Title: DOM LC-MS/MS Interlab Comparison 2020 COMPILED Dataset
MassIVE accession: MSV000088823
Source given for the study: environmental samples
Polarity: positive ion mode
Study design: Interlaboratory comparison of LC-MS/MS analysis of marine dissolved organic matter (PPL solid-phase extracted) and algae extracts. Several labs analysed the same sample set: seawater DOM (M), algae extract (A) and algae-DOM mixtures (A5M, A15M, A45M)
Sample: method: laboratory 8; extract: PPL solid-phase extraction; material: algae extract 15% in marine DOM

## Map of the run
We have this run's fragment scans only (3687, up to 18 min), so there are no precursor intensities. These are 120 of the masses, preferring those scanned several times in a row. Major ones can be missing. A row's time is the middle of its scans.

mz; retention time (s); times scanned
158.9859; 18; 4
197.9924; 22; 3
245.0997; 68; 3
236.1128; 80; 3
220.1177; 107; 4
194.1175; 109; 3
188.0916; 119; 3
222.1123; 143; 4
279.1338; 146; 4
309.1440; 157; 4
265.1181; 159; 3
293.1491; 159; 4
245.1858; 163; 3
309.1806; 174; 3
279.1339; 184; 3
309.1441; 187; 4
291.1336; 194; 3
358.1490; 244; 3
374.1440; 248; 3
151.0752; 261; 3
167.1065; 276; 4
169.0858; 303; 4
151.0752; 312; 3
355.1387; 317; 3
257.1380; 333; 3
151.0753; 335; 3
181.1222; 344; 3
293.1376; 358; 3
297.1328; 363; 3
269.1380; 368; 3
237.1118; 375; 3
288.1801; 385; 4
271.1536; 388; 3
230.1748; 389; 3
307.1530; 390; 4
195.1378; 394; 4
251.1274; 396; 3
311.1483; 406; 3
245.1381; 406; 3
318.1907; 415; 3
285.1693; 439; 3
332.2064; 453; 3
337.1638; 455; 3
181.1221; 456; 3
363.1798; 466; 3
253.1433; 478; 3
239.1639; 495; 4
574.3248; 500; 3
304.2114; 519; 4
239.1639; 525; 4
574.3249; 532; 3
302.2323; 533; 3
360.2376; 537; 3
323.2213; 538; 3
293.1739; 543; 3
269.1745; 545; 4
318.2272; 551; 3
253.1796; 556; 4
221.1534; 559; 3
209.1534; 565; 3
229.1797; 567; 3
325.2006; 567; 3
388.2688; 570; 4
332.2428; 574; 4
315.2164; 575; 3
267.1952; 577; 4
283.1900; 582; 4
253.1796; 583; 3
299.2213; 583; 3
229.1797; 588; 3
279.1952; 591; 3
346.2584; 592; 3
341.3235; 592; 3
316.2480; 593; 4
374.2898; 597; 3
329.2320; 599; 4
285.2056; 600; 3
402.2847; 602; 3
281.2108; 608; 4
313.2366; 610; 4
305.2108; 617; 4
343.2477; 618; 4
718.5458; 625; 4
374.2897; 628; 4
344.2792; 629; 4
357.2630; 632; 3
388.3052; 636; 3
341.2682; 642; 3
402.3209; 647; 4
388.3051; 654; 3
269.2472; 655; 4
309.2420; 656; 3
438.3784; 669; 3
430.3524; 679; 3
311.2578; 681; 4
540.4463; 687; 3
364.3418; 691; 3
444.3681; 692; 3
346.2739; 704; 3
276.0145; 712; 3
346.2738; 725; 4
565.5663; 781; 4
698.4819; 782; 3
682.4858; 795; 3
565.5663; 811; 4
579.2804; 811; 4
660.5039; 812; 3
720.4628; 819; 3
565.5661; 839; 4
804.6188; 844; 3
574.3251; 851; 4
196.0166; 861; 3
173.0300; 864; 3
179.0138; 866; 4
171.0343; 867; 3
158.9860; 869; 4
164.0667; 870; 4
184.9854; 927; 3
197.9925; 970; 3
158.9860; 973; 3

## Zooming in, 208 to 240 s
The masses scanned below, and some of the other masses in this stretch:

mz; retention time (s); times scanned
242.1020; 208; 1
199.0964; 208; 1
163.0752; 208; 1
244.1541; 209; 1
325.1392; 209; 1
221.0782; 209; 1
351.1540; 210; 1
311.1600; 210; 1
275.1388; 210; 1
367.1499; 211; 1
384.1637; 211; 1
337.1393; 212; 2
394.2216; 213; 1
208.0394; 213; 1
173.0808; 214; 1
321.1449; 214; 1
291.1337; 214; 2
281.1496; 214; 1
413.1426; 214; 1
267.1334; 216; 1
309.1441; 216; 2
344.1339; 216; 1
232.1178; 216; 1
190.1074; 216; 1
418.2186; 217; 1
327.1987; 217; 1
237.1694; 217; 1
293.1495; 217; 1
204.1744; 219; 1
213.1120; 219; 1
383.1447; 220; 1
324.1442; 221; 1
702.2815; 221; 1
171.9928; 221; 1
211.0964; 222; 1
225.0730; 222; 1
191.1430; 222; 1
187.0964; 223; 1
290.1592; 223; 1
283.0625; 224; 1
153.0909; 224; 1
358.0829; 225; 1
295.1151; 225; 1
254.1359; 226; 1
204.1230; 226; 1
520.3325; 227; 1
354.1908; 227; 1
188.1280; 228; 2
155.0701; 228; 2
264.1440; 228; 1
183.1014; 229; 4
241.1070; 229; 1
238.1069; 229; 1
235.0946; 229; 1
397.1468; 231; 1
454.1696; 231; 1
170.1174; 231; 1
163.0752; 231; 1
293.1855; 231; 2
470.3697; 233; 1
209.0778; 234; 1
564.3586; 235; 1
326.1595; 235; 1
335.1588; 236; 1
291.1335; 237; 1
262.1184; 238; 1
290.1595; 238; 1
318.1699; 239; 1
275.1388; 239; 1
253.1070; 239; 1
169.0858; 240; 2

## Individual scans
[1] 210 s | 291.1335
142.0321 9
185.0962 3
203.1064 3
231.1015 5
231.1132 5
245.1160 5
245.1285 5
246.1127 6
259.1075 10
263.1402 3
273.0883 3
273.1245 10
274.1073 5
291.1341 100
Ion formula probably C15H19N2O4+.
Peak formulas, by exact mass:
- 291.1341: C15H19N2O4+ (precursor)
- 274.1073: C15H16NO4+ (NH3 lost)
- 273.1245: C15H17N2O3+ (H2O lost)
- 263.1402: C14H19N2O3+ (CO lost)
- 259.1075: C14H15N2O3+ (CH4O lost)
- 246.1127: C14H16NO3+ (CH3NO lost)
- 245.1285: C14H17N2O2+ (CH2O2 lost)
- 231.1132: C13H15N2O2+ (C2H4O2 lost)
- 231.1015: C14H15O3+ (CH4N2O lost)
- 203.1064: C13H15O2+ (C2H4N2O2 lost)
- 185.0962: C13H13O+ (C2H6N2O3 lost)

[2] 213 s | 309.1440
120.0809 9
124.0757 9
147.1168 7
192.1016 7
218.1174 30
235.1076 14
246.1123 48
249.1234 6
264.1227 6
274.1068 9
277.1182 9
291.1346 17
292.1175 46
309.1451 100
Ion formula C15H21N2O5+; adduct and structure open.
Peak formulas, by exact mass:
- 309.1451: C15H21N2O5+ (precursor)
- 292.1175: C15H18NO5+ (NH3 lost)
- 291.1346: C15H19N2O4+ (H2O lost)
- 277.1182: C14H17N2O4+ (CH4O lost)
- 264.1227: C14H18NO4+ (CH3NO lost)
- 249.1234: C13H17N2O3+ (C2H4O2 lost)
- 246.1123: C14H16NO3+ (CH5NO2 lost)
- 235.1076: C12H15N2O3+ (C3H6O2 lost)
- 218.1174: C13H16NO2+ (C2H5NO3 lost)
- 192.1016: C11H14NO2+ (C4H7NO3 lost)
- 147.1168: C11H15+ (C4H6N2O5 lost)
- 124.0757: C7H10NO+ (C8H11NO4 lost)
- 120.0809: C8H10N+ (C7H11NO5 lost)

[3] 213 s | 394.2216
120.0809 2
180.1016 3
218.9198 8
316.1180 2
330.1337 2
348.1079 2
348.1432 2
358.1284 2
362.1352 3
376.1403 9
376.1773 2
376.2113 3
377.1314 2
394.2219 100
Ion formula C21H32NO6+; adduct and structure open. This scan alone may not settle the call.

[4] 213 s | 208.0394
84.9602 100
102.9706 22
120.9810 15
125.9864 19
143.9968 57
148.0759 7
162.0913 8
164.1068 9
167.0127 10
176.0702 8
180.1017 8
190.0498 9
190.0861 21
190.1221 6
Likely inorganic or metal-containing ion.

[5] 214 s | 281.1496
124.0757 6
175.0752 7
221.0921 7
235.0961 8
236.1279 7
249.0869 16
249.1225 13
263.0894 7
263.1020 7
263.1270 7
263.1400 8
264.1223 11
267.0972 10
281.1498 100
Ion formula probably C14H21N2O4+. This scan alone may not settle the call.
Peak formulas, by exact mass:
- 281.1498: C14H21N2O4+ (precursor)
- 263.1400: C14H19N2O3+ (H2O lost)
- 236.1279: C13H18NO3+ (CH3NO lost)
- 235.0961: C13H15O4+ (CH6N2 lost)
- 221.0921: C11H13N2O3+ (C3H8O lost)
- 175.0752: C11H11O2+ (C3H10N2O2 lost)
- 124.0757: C7H10NO+ (C7H11NO3 lost)

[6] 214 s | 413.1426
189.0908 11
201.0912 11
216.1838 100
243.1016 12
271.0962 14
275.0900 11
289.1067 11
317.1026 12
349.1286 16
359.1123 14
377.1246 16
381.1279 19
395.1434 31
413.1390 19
Ion formula C19H25O10+; adduct and structure open. This scan alone may not settle the call.

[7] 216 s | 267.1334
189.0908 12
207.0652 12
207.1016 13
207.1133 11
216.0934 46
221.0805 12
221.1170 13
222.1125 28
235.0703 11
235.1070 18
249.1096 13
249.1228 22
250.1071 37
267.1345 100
Ion formula C13H19N2O4+; adduct and structure open.
Peak formulas, by exact mass:
- 267.1345: C13H19N2O4+ (precursor)
- 250.1071: C13H16NO4+ (NH3 lost)
- 249.1228: C13H17N2O3+ (H2O lost)
- 222.1125: C12H16NO3+ (CH3NO lost)
- 221.0805: C12H13O4+ (CH6N2 lost)
- 207.1133: C11H15N2O2+ (C2H4O2 lost)
- 207.1016: C12H15O3+ (CH4N2O lost)
- 207.0652: C11H11O4+ (C2H8N2 lost)
- 189.0908: C12H13O2+ (CH6N2O2 lost)

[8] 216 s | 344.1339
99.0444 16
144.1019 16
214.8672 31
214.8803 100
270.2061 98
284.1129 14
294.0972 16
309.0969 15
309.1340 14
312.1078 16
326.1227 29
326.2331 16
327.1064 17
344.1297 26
Ion C15H22NO8+, likely [M+H]+ of C15H21NO8; structure open.

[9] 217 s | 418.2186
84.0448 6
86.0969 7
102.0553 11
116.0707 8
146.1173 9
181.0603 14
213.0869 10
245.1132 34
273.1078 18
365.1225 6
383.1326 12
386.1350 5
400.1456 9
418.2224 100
Low-mass fragments fit 116.0707 C5H10NO2+, 102.0553 C4H8NO2+, 86.0969 C5H12N+, 84.0448 C4H6NO+.

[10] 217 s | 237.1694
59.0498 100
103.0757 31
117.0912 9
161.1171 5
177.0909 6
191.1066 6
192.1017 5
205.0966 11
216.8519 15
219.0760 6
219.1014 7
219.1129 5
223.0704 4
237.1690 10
Ion C11H25O5+, likely [M+H]+ of C11H24O5; structure open. This scan alone may not settle the call.
Peak formulas, by exact mass:
- 237.1690: C11H25O5+ (precursor)
- 161.1171: C8H17O3+ (C3H8O2 lost)
- 117.0912: C6H13O2+ (C5H12O3 lost)
- 103.0757: C5H11O2+ (C6H14O3 lost)
- 59.0498: C3H7O+ (C8H18O4 lost)

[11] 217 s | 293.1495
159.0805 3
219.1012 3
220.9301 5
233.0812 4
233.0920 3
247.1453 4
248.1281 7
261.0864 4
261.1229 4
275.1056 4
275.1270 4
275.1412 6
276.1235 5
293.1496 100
Ion C15H21N2O4+, likely [M+H]+ of C15H20N2O4; structure open.
Peak formulas, by exact mass:
- 293.1496: C15H21N2O4+ (precursor)
- 276.1235: C15H18NO4+ (NH3 lost)
- 261.1229: C14H17N2O3+ (CH4O lost)
- 248.1281: C14H18NO3+ (CH3NO lost)
- 247.1453: C14H19N2O2+ (CH2O2 lost)
- 233.0920: C12H13N2O3+ (C3H8O lost)
- 233.0812: C13H13O4+ (C2H8N2 lost)
- 219.1012: C13H15O3+ (C2H6N2O lost)
- 159.0805: C11H11O+ (C4H10N2O3 lost)

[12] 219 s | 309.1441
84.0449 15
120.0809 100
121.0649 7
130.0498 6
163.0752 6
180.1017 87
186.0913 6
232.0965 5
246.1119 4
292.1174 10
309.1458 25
Ion C15H21N2O5+, likely [M+H]+ of C15H20N2O5; structure open.
Peak formulas, by exact mass:
- 309.1458: C15H21N2O5+ (precursor)
- 246.1119: C14H16NO3+ (CH5NO2 lost)
- 232.0965: C13H14NO3+ (C2H7NO2 lost)
- 186.0913: C12H12NO+ (C3H9NO4 lost)
- 180.1017: C10H14NO2+ (C5H7NO3 lost)
- 163.0752: C10H11O2+ (C5H10N2O3 lost)
- 130.0498: C5H8NO3+ (C10H13NO2 lost)
- 121.0649: C8H9O+ (C7H12N2O4 lost)
- 120.0809: C8H10N+ (C7H11NO5 lost)
- 84.0449: C4H6NO+
Possible structures for C15H20N2O5 [M+H]+ (probability):
- COC(=O)C(Cc1ccccc1)NC(=O)CCC(N)C(=O)O (in silico) (0.23)
- not listed (0.77)

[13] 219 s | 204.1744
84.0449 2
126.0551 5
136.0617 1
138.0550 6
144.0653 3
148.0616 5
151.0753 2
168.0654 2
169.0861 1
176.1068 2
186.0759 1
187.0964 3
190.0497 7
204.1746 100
Unassigned.

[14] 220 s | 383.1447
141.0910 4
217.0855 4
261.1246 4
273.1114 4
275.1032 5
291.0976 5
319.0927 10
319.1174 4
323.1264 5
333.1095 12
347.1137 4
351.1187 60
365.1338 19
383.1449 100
Ion C17H23N2O8+, likely [M+H]+ of C17H22N2O8; structure open.
Peak formulas, by exact mass:
- 383.1449: C17H23N2O8+ (precursor)
- 351.1187: C16H19N2O7+ (CH4O lost)
- 333.1095: C16H17N2O6+
- 319.0927: C15H15N2O6+
- 291.0976: C14H15N2O5+ (C3H8O3 lost)
- 275.1032: C14H15N2O4+ (C3H8O4 lost)
- 261.1246: C14H17N2O3+ (C3H6O5 lost)
- 217.0855: C13H13O3+ (C4H10N2O5 lost)
- 141.0910: C8H13O2+

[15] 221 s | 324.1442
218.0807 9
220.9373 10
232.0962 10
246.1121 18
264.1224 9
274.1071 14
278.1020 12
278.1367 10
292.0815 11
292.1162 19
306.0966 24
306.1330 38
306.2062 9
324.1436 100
Ion C16H22NO6+, likely [M+H]+ of C16H21NO6; structure open.

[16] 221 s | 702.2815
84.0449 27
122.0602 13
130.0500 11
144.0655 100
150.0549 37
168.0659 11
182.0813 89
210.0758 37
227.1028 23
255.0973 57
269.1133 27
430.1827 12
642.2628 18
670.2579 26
Ion formula probably C29H44N5O15+.
Peak formulas, by exact mass:
- 670.2579: C28H40N5O14+ (CH4O lost)
- 642.2628: C27H40N5O13+ (C2H4O2 lost)
- 430.1827: C18H28N3O9+
- 269.1133: C12H17N2O5+
- 255.0973: C11H15N2O5+
- 227.1028: C10H15N2O4+
- 210.0758: C10H12NO4+
- 182.0813: C9H12NO3+
- 168.0659: C8H10NO3+
- 150.0549: C8H8NO2+
- 144.0655: C6H10NO3+
- 130.0500: C5H8NO3+
- 122.0602: C7H8NO+
- 84.0449: C4H6NO+

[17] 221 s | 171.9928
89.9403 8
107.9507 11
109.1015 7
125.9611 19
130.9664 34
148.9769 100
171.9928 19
Likely inorganic or metal-containing ion.

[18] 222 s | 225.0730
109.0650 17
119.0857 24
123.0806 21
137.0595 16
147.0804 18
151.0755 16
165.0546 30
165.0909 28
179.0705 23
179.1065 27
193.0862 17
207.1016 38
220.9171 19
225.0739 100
Ion formula probably C9H14NaO5+.

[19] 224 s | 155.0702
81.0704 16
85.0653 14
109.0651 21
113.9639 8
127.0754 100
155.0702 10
Ion formula C8H11O3+; adduct and structure open.
Peak formulas, by exact mass:
- 155.0702: C8H11O3+ (precursor)
- 127.0754: C7H11O2+ (CO lost)
- 109.0651: C7H9O+ (CH2O2 lost)
- 85.0653: C5H9O+ (C3H2O2 lost)
- 81.0704: C6H9+ (C2H2O3 lost)

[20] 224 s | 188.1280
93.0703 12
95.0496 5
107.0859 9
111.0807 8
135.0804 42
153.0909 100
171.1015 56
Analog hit: gamma-Octanolactone | CCCCC1CCC(=O)O1 | [M+NH4]+ | delta +27.9949 | +CO. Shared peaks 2, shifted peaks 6. That gives C9H14O3 ([M+NH4]+). The formula is firmer than the structure.
Peak formulas, by exact mass:
- 171.1015: C9H15O3+ (NH3 lost)
- 153.0909: C9H13O2+ (H2O + NH3 lost)
- 135.0804: C9H11O+ (2 H2O + NH3 lost)
- 111.0807: C7H11O+ (C2H7NO2 lost)
- 107.0859: C8H11+
- 95.0496: C6H7O+

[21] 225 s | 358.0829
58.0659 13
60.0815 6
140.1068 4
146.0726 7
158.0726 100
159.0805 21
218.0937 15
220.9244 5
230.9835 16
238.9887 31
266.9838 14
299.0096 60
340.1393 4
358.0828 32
Likely calcium adduct ion: CaC10H24NO8S+.

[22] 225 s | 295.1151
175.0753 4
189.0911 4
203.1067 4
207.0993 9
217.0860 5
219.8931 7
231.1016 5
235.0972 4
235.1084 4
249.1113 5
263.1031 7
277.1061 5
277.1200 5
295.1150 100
Ion formula C13H20NaO6+; adduct and structure open. Another ion of the same compound would help confirm this.

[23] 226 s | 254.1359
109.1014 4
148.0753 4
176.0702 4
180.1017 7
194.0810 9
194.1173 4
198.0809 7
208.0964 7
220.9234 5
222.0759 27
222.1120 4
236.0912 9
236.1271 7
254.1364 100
Ion formula C11H21NNaO4+; adduct and structure open. Another ion of the same compound would help confirm this.

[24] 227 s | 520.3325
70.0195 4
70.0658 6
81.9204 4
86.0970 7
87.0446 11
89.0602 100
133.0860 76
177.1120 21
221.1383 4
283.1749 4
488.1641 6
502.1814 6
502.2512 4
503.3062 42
Ion formula C22H50NO12+; adduct and structure open.
Peak formulas, by exact mass:
- 503.3062: C22H47O12+ (NH3 lost)
- 283.1749: C12H27O7+
- 221.1383: C10H21O5+
- 177.1120: C8H17O4+
- 133.0860: C6H13O3+
- 89.0602: C4H9O2+
- 87.0446: C4H7O2+

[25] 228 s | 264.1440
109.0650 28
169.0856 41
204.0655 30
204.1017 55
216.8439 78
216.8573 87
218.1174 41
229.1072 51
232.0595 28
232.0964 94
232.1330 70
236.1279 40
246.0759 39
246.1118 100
Ion formula C11H22NO6+; adduct and structure open. This scan alone may not settle the call.

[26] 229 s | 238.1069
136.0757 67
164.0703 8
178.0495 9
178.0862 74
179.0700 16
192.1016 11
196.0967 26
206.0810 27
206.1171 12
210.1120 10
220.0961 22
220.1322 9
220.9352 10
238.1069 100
Ion C12H16NO4+, likely [M+H]+ of C12H15NO4; structure open.
Peak formulas, by exact mass:
- 238.1069: C12H16NO4+ (precursor)
- 210.1120: C11H16NO3+ (CO lost)
- 206.0810: C11H12NO3+ (CH4O lost)
- 196.0967: C10H14NO3+ (C2H2O lost)
- 192.1016: C11H14NO2+ (CH2O2 lost)
- 179.0700: C10H11O3+ (C2H5NO lost)
- 178.0862: C10H12NO2+ (C2H4O2 lost)
- 178.0495: C9H8NO3+ (C3H8O lost)
- 164.0703: C9H10NO2+ (C3H6O2 lost)
- 136.0757: C8H10NO+ (C4H6O3 lost)

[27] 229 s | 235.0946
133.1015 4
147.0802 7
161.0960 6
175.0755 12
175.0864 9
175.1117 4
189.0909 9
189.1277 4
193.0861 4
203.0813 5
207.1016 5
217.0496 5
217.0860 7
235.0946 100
Ion formula probably C11H16NaO4+. Another ion of the same compound would help confirm this.

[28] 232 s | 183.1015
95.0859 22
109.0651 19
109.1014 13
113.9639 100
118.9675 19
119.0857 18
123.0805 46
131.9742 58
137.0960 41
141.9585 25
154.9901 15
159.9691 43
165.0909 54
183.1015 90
Ion C10H15O3+, likely [M+H]+ of C10H14O3; structure open.

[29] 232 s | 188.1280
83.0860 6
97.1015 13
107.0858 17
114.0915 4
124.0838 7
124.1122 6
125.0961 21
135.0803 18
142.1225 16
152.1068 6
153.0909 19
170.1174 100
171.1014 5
[M+H]+ of C9H17NO3; best candidate, uncertain: 9-amino-9-oxononanoic acid, NC(=O)CCCCCCCC(=O)O.
Peak formulas, by exact mass:
- 171.1014: C9H15O3+ (NH3 lost)
- 170.1174: C9H16NO2+ (H2O lost)
- 153.0909: C9H13O2+ (H2O + NH3 lost)
- 152.1068: C9H14NO+ (2 H2O lost)
- 142.1225: C8H16NO+ (CH2O2 lost)
- 135.0803: C9H11O+ (2 H2O + NH3 lost)
- 125.0961: C8H13O+ (CH5NO2 lost)
- 124.1122: C8H14N+ (CH2O2 + H2O lost)
- 114.0915: C6H12NO+ (C3H6O2 lost)
- 107.0858: C8H11+
- 97.1015: C7H13+ (C2H5NO3 lost)
- 83.0860: C6H11+ (C3H7NO3 lost)
Possible structures for C9H17NO3 [M+H]+ (probability):
- 9-amino-9-oxononanoic acid, NC(=O)CCCCCCCC(=O)O (0.52)
- 8-amino-7-oxononanoic acid, CC(N)C(=O)CCCCCC(=O)O (0.07)
- 8-amino-2-methyl-8-oxooctanoic acid, CC(CCCCCC(N)=O)C(=O)O (0.05)
- not listed (0.36)

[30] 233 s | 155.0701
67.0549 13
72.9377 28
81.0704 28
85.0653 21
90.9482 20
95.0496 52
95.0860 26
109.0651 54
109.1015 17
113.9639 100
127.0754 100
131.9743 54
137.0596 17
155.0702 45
Ion formula C8H11O3+; adduct and structure open.
Peak formulas, by exact mass:
- 155.0702: C8H11O3+ (precursor)
- 137.0596: C8H9O2+ (H2O lost)
- 127.0754: C7H11O2+ (CO lost)
- 109.0651: C7H9O+ (CH2O2 lost)
- 95.0496: C6H7O+ (C2H4O2 lost)
- 85.0653: C5H9O+ (C3H2O2 lost)
- 81.0704: C6H9+ (C2H2O3 lost)
- 67.0549: C5H7+ (C3H4O3 lost)

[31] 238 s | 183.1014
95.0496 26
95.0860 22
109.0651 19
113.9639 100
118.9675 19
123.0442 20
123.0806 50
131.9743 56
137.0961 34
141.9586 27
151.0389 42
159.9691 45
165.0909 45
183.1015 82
Ion C10H15O3+, likely [M+H]+ of C10H14O3; structure open.

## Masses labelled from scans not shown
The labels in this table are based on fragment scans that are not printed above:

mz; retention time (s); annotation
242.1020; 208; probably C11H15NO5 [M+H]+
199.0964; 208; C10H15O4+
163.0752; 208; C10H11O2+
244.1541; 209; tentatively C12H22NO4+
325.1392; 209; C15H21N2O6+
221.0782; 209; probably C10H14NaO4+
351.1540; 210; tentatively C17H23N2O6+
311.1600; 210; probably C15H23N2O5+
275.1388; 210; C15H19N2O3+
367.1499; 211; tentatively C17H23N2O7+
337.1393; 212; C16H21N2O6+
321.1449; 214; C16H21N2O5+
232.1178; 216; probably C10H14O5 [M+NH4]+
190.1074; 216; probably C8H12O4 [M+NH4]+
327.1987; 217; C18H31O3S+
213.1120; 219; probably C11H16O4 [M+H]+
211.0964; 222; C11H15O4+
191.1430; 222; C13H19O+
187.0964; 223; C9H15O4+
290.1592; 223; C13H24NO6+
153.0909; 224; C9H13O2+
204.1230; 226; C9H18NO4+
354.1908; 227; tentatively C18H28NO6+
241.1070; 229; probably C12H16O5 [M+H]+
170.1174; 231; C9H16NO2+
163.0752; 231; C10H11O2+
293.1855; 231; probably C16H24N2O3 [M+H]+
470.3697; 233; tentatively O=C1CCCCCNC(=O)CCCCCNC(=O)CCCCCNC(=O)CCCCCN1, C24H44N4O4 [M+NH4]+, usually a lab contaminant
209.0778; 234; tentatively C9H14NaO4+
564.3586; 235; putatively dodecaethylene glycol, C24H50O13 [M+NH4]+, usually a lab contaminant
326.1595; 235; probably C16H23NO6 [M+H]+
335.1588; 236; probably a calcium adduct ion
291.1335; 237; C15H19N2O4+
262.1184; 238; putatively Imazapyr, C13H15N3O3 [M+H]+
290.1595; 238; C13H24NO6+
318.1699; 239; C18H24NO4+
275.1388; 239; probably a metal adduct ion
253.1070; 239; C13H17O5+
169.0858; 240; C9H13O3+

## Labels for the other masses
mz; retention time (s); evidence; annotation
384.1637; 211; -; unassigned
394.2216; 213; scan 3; probably C21H32NO6+
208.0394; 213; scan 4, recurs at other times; probably an inorganic or metal-containing ion (perhaps background, or a peak's tail)
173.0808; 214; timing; probably [M+H]+ of the molecule that gives 190.1074 (C8H12O4)
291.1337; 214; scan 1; tentatively C15H19N2O4+
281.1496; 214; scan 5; tentatively C14H21N2O4+
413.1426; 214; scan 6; probably C19H25O10+
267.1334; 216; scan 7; C13H19N2O4+
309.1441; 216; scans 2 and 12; probably C15H20N2O5 [M+H]+
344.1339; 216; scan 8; probably C15H21NO8 [M+H]+
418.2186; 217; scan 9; unassigned
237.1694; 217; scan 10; probably C11H24O5 [M+H]+
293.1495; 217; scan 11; probably C15H20N2O4 [M+H]+
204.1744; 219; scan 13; unassigned
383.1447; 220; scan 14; probably C17H22N2O8 [M+H]+
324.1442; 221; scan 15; probably C16H21NO6 [M+H]+
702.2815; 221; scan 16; tentatively C29H44N5O15+
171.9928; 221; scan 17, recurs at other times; probably an inorganic or metal-containing ion (perhaps background, or a peak's tail)
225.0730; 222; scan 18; tentatively C9H14NaO5+
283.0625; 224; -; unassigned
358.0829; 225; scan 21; probably a calcium adduct ion
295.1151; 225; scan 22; probably C13H20NaO6+
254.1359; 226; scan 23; probably C11H21NNaO4+
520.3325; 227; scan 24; C22H50NO12+
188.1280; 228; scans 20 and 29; tentatively 9-amino-9-oxononanoic acid, C9H17NO3 [M+H]+
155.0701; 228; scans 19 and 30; C8H11O3+
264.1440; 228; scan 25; probably C11H22NO6+
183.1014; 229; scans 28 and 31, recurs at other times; probably C10H14O3 [M+H]+ (perhaps background, or a peak's tail)
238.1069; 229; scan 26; probably C12H15NO4 [M+H]+
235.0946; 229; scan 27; tentatively C11H16NaO4+
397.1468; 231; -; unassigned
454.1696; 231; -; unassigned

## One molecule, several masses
- At 216 s, 2 masses probably come from one molecule, C8H12O4: 190.1074 [M+NH4]+ and 173.0808 [M+H]+.